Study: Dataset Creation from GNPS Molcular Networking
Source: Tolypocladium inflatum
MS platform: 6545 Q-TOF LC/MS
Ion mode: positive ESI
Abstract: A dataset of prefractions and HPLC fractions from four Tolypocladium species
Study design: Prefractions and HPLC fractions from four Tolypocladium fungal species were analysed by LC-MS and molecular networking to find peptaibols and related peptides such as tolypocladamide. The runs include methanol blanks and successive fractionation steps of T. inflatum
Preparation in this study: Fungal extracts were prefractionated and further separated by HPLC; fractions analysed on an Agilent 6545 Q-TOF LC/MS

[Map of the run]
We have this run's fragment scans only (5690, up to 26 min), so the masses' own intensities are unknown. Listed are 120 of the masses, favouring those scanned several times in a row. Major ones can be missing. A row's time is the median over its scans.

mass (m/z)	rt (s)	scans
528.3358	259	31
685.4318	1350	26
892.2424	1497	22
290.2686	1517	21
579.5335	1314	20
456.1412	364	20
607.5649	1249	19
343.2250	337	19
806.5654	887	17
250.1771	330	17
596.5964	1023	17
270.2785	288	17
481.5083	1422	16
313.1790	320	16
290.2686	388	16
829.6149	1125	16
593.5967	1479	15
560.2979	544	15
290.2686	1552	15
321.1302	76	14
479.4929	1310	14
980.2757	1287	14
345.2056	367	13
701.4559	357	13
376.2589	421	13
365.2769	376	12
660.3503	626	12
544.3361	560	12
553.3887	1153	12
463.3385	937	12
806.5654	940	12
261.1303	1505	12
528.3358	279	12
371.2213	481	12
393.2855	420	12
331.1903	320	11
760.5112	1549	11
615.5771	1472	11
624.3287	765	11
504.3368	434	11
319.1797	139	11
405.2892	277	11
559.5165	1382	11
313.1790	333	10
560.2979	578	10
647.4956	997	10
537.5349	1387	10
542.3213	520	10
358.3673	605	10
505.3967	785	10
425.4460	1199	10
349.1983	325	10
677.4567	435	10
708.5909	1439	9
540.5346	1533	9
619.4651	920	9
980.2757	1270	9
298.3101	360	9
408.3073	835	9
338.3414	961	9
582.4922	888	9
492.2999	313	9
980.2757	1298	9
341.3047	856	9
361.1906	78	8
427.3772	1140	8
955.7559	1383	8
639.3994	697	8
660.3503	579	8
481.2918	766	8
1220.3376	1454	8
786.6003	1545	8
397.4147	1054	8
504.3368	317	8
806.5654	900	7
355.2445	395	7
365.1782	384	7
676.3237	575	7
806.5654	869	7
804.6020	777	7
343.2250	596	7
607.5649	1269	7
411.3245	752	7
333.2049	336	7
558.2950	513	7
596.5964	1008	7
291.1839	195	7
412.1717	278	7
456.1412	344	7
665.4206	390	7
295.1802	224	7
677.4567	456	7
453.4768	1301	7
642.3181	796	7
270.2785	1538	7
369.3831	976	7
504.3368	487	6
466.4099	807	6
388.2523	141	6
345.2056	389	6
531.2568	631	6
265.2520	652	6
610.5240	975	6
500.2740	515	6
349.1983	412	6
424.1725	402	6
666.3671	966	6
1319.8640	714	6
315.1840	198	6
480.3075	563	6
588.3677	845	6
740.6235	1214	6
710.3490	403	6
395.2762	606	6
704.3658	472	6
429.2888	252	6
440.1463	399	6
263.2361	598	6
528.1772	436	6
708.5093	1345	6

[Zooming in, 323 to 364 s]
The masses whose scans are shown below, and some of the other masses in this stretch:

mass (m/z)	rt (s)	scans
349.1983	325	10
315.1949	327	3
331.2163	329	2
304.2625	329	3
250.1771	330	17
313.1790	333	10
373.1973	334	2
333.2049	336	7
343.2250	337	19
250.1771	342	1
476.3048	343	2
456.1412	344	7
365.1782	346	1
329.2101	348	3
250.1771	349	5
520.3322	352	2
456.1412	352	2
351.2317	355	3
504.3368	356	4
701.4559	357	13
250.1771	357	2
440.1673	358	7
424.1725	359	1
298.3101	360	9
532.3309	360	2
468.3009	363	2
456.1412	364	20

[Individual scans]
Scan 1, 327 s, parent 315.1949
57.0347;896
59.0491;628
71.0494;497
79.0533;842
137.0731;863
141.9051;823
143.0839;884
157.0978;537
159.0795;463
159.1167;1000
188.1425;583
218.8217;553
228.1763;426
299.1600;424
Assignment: The ion is C20H27O3+.

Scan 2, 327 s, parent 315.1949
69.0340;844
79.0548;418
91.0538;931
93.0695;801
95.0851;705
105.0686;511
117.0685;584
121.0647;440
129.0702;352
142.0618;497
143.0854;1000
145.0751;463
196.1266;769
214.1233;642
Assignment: The ion is C20H27O3+.
Peak assignments:
69.0340: C4H5O+
79.0548: C6H7+
91.0538: C7H7+
93.0695: C7H9+
95.0851: C7H11+
121.0647: C8H9O+ (C12H18O2 lost)
129.0702: C10H9+ (C10H18O3 lost)
143.0854: C11H11+ (C9H16O3 lost)

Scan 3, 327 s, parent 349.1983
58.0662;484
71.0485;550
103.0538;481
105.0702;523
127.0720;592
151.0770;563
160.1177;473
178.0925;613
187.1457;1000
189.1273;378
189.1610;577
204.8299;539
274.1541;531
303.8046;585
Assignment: Neutral losses: C6H10O5 to 187.1457. Small ions: 105.0702 C8H9+, 103.0538 C8H7+.

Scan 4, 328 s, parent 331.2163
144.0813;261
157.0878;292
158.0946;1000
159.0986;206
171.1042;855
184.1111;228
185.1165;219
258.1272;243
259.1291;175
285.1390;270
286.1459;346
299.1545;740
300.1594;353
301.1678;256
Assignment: Best ion formula, uncertain: C23H27N2+. A better scan would help confirm this.

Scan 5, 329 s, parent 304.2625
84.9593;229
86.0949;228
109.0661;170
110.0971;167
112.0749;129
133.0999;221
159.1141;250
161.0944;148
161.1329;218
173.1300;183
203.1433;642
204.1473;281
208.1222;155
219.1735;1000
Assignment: Ion C20H34NO+, likely [M+H]+ of C20H33NO; structure open.

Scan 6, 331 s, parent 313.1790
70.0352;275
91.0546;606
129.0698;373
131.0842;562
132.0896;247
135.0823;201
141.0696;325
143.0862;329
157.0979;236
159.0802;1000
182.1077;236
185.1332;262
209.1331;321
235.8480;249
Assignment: Ion C20H25O3+, likely [M+H]+ of C20H24O3; structure open.

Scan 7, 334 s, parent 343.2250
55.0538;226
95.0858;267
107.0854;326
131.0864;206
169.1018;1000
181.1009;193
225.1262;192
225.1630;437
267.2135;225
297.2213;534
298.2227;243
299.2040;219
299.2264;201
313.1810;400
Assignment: Best ion formula, uncertain: C22H31O3+.

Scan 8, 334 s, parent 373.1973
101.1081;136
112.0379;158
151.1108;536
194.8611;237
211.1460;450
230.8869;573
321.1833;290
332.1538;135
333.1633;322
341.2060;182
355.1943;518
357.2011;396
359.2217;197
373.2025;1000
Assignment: Neutral losses: C6H10O5 to 211.1460. Small ions: 101.1081 C5H13N2+.

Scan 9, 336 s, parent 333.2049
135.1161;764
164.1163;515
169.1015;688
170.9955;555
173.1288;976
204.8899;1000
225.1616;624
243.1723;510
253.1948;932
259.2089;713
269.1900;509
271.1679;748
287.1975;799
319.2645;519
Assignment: Best ion formula, uncertain: C20H29O4+.

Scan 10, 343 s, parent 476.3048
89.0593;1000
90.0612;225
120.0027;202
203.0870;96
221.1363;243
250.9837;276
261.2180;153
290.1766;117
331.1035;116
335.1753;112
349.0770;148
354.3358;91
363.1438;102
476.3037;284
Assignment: Tentatively decaethylene glycol, OCCOCCOCCOCCOCCOCCOCCOCCOCCOCCO (C20H42O11, [M+NH4]+).

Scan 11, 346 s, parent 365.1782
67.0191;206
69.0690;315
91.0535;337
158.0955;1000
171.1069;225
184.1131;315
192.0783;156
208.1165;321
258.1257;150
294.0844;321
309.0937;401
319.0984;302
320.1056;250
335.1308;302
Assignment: No confident match or formula.

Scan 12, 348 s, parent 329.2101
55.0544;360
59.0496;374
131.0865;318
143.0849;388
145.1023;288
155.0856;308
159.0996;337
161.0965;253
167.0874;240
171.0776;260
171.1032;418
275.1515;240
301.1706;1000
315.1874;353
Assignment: Best ion formula, uncertain: C21H29O3+.

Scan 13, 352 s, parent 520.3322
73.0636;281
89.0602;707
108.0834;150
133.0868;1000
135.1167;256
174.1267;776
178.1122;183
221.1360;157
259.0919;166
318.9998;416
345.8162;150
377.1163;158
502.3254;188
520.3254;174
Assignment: Likely undecaethylene glycol, OCCOCCOCCOCCOCCOCCOCCOCCOCCOCCOCCO (C22H46O12, [M+NH4]+).

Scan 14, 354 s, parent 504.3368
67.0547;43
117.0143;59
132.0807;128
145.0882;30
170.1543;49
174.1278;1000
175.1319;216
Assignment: Small ions: 174.1278 C12H16N+, 132.0807 C9H10N+.

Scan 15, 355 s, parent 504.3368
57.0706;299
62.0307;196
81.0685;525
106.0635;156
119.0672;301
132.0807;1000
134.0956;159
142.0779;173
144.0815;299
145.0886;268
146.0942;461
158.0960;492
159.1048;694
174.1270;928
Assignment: Small ions: 144.0815 C10H10N+, 132.0807 C9H10N+, 57.0706 C4H9+.

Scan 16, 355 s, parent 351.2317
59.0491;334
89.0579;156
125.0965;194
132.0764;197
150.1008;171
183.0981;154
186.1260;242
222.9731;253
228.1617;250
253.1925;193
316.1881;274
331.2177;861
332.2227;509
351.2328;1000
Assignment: Small ions: 125.0965 C8H13O+, 59.0491 C3H7O+.

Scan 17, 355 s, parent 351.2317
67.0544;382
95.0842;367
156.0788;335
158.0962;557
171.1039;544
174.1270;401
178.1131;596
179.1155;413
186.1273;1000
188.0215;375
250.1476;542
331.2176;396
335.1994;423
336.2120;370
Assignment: Small ions: 158.0962 C11H12N+, 67.0544 C5H7+.

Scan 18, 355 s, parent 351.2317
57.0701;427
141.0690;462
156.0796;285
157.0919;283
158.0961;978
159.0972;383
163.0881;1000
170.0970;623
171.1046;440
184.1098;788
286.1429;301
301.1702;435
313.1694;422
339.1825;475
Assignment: Small ions: 158.0961 C11H12N+, 57.0701 C4H9+.

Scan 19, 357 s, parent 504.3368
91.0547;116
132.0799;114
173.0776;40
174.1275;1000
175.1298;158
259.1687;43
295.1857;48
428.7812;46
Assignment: Small ions: 174.1275 C12H16N+, 91.0547 C7H7+.

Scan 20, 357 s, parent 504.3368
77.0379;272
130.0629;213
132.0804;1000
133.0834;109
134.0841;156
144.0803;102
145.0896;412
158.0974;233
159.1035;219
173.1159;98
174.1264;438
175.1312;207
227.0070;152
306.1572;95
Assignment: Small ions: 158.0974 C11H12N+, 132.0804 C9H10N+.

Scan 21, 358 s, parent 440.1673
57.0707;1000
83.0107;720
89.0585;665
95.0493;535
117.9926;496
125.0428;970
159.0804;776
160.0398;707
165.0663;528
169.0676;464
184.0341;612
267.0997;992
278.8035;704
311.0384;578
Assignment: Best ion formula, uncertain: C20H22N7O5+. A better scan would help confirm this.
Peak assignments:
57.0707: C4H9+
95.0493: C6H7O+
159.0804: C11H11O+
160.0398: C9H6NO2+
165.0663: C8H9N2O2+
267.0997: C13H11N6O+ (C7H11NO4 lost)
Structure candidates for C20H23N7O6 [M+H-H2O]+, most likely first:
5,10-Methylenetetrahydrofolate, Nc1nc2c(c(=O)[nH]1)N1CN(c3ccc(C(=O)NC(CCC(=O)O)C(=O)O)cc3)CC1CN2 (0.23)
something else (0.77)

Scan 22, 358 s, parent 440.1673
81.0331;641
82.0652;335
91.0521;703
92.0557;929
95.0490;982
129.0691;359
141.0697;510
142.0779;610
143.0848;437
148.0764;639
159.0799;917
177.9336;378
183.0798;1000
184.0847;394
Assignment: Best ion formula, uncertain: C20H22N7O5+. A better scan would help confirm this.
Peak assignments:
81.0331: C5H5O+
82.0652: C5H8N+
95.0490: C6H7O+
141.0697: C11H9+
142.0779: C11H10+•
148.0764: C9H10NO+
159.0799: C11H11O+
183.0798: C11H9N3+•
Structure candidates for C20H23N7O6 [M+H-H2O]+, most likely first:
5,10-Methylenetetrahydrofolate, Nc1nc2c(c(=O)[nH]1)N1CN(c3ccc(C(=O)NC(CCC(=O)O)C(=O)O)cc3)CC1CN2 (0.20)
something else (0.80)

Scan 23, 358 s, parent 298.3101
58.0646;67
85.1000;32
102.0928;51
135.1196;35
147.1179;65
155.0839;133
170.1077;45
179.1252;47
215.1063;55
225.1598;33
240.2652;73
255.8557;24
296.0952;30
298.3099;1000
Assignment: Best ion formula, uncertain: C19H40NO+.

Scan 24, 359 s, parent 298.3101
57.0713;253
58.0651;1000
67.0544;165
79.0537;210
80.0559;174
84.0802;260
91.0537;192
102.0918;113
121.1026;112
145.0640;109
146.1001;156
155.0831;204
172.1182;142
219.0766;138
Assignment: Best ion formula, uncertain: C19H40NO+.
Peak assignments:
58.0651: C3H8N+
67.0544: C5H7+
79.0537: C6H7+
84.0802: C5H10N+
102.0918: C5H12NO+ (C14H28 lost)
Structure candidates for C19H39NO [M+H]+, most likely first:
Tridemorph, CCCCCCCCCCCCCN1CC(C)OC(C)C1 (0.22)
something else (0.78)

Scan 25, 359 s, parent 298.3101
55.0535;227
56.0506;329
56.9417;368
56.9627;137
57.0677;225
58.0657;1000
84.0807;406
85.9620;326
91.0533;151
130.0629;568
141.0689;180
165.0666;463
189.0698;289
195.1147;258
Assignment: Best ion formula, uncertain: C19H40NO+. Much of the strong signal is not assigned to this ion.

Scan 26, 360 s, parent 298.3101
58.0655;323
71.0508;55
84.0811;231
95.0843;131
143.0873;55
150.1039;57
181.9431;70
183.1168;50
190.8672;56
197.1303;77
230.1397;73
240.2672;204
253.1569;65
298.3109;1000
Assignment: Best ion formula, uncertain: C19H40NO+.

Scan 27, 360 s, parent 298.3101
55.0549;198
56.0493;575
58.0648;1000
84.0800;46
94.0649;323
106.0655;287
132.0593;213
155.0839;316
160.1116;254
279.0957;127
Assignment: Best ion formula, uncertain: C19H40NO+.
Peak assignments:
55.0549: C4H7+
56.0493: C3H6N+
58.0648: C3H8N+
84.0800: C5H10N+
Structure candidates for C19H39NO [M+H]+, most likely first:
Tridemorph, CCCCCCCCCCCCCN1CC(C)OC(C)C1 (0.29)
something else (0.71)

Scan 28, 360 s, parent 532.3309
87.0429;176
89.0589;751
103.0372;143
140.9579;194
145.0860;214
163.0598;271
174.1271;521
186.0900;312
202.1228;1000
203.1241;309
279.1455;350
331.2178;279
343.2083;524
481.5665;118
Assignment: Best ion formula, uncertain: C23H50NO12+. This spectrum alone may not be enough to confirm it.

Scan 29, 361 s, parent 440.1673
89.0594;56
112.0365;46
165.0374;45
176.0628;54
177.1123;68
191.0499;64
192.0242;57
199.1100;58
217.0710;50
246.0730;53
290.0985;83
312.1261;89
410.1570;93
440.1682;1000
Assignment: Best ion formula, uncertain: C20H22N7O5+. A better scan would help confirm this.
Peak assignments:
176.0628: C14H8+•
199.1100: C12H13N3+•
217.0710: C8H7N7O+•
246.0730: C9H8N7O2+ (C11H14O3 lost)
312.1261: C19H14N5+
410.1570: C19H20N7O4+ (CH2O lost)
440.1682: C20H22N7O5+ precursor
Structure candidates for C20H23N7O6 [M+H-H2O]+, most likely first:
5,10-Methylenetetrahydrofolate, Nc1nc2c(c(=O)[nH]1)N1CN(c3ccc(C(=O)NC(CCC(=O)O)C(=O)O)cc3)CC1CN2 (0.20)
something else (0.80)

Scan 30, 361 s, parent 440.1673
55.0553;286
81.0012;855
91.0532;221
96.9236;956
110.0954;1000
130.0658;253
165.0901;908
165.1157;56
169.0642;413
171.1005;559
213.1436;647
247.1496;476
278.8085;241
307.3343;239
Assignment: Best ion formula, uncertain: C20H22N7O5+. A better scan would help confirm this.

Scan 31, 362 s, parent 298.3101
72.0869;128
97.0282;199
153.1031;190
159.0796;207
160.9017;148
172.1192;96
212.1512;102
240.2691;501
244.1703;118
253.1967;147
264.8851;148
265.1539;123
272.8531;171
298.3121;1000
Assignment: Best ion formula, uncertain: C19H40NO+.

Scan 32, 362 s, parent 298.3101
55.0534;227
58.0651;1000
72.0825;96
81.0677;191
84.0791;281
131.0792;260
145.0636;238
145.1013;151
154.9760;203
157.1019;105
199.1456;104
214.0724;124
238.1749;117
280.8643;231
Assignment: Best ion formula, uncertain: C19H40NO+.

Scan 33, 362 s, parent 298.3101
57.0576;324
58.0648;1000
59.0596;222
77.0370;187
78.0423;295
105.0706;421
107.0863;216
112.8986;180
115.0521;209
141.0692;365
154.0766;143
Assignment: Best ion formula, uncertain: C19H40NO+.

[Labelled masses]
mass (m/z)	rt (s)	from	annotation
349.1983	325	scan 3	unassigned
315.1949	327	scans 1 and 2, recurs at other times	probably C20H27O3+ (perhaps background, or a peak's tail)
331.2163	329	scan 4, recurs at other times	tentatively C23H27N2+ (perhaps background, or a peak's tail)
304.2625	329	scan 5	probably C20H33NO [M+H]+
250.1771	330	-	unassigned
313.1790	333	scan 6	probably C20H24O3 [M+H]+
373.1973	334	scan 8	unassigned
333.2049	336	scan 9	tentatively C20H29O4+
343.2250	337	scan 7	tentatively C22H31O3+
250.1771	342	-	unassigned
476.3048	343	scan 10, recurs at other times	tentatively decaethylene glycol, C20H42O11 [M+NH4]+, usually a lab contaminant (perhaps background, or a peak's tail)
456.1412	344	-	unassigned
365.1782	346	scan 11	unassigned
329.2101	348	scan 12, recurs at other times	tentatively C21H29O3+ (perhaps background, or a peak's tail)
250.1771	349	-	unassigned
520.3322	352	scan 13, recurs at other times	likely undecaethylene glycol, C22H46O12 [M+NH4]+, usually a lab contaminant (perhaps background, or a peak's tail)
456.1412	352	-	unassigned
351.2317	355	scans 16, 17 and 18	unassigned
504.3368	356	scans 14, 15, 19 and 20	unassigned
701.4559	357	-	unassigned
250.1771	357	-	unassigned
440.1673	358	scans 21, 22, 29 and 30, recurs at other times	tentatively C20H22N7O5+ (perhaps background, or a peak's tail)
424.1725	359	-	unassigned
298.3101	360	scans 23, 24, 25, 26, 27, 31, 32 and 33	tentatively C19H40NO+
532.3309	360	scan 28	tentatively C23H50NO12+
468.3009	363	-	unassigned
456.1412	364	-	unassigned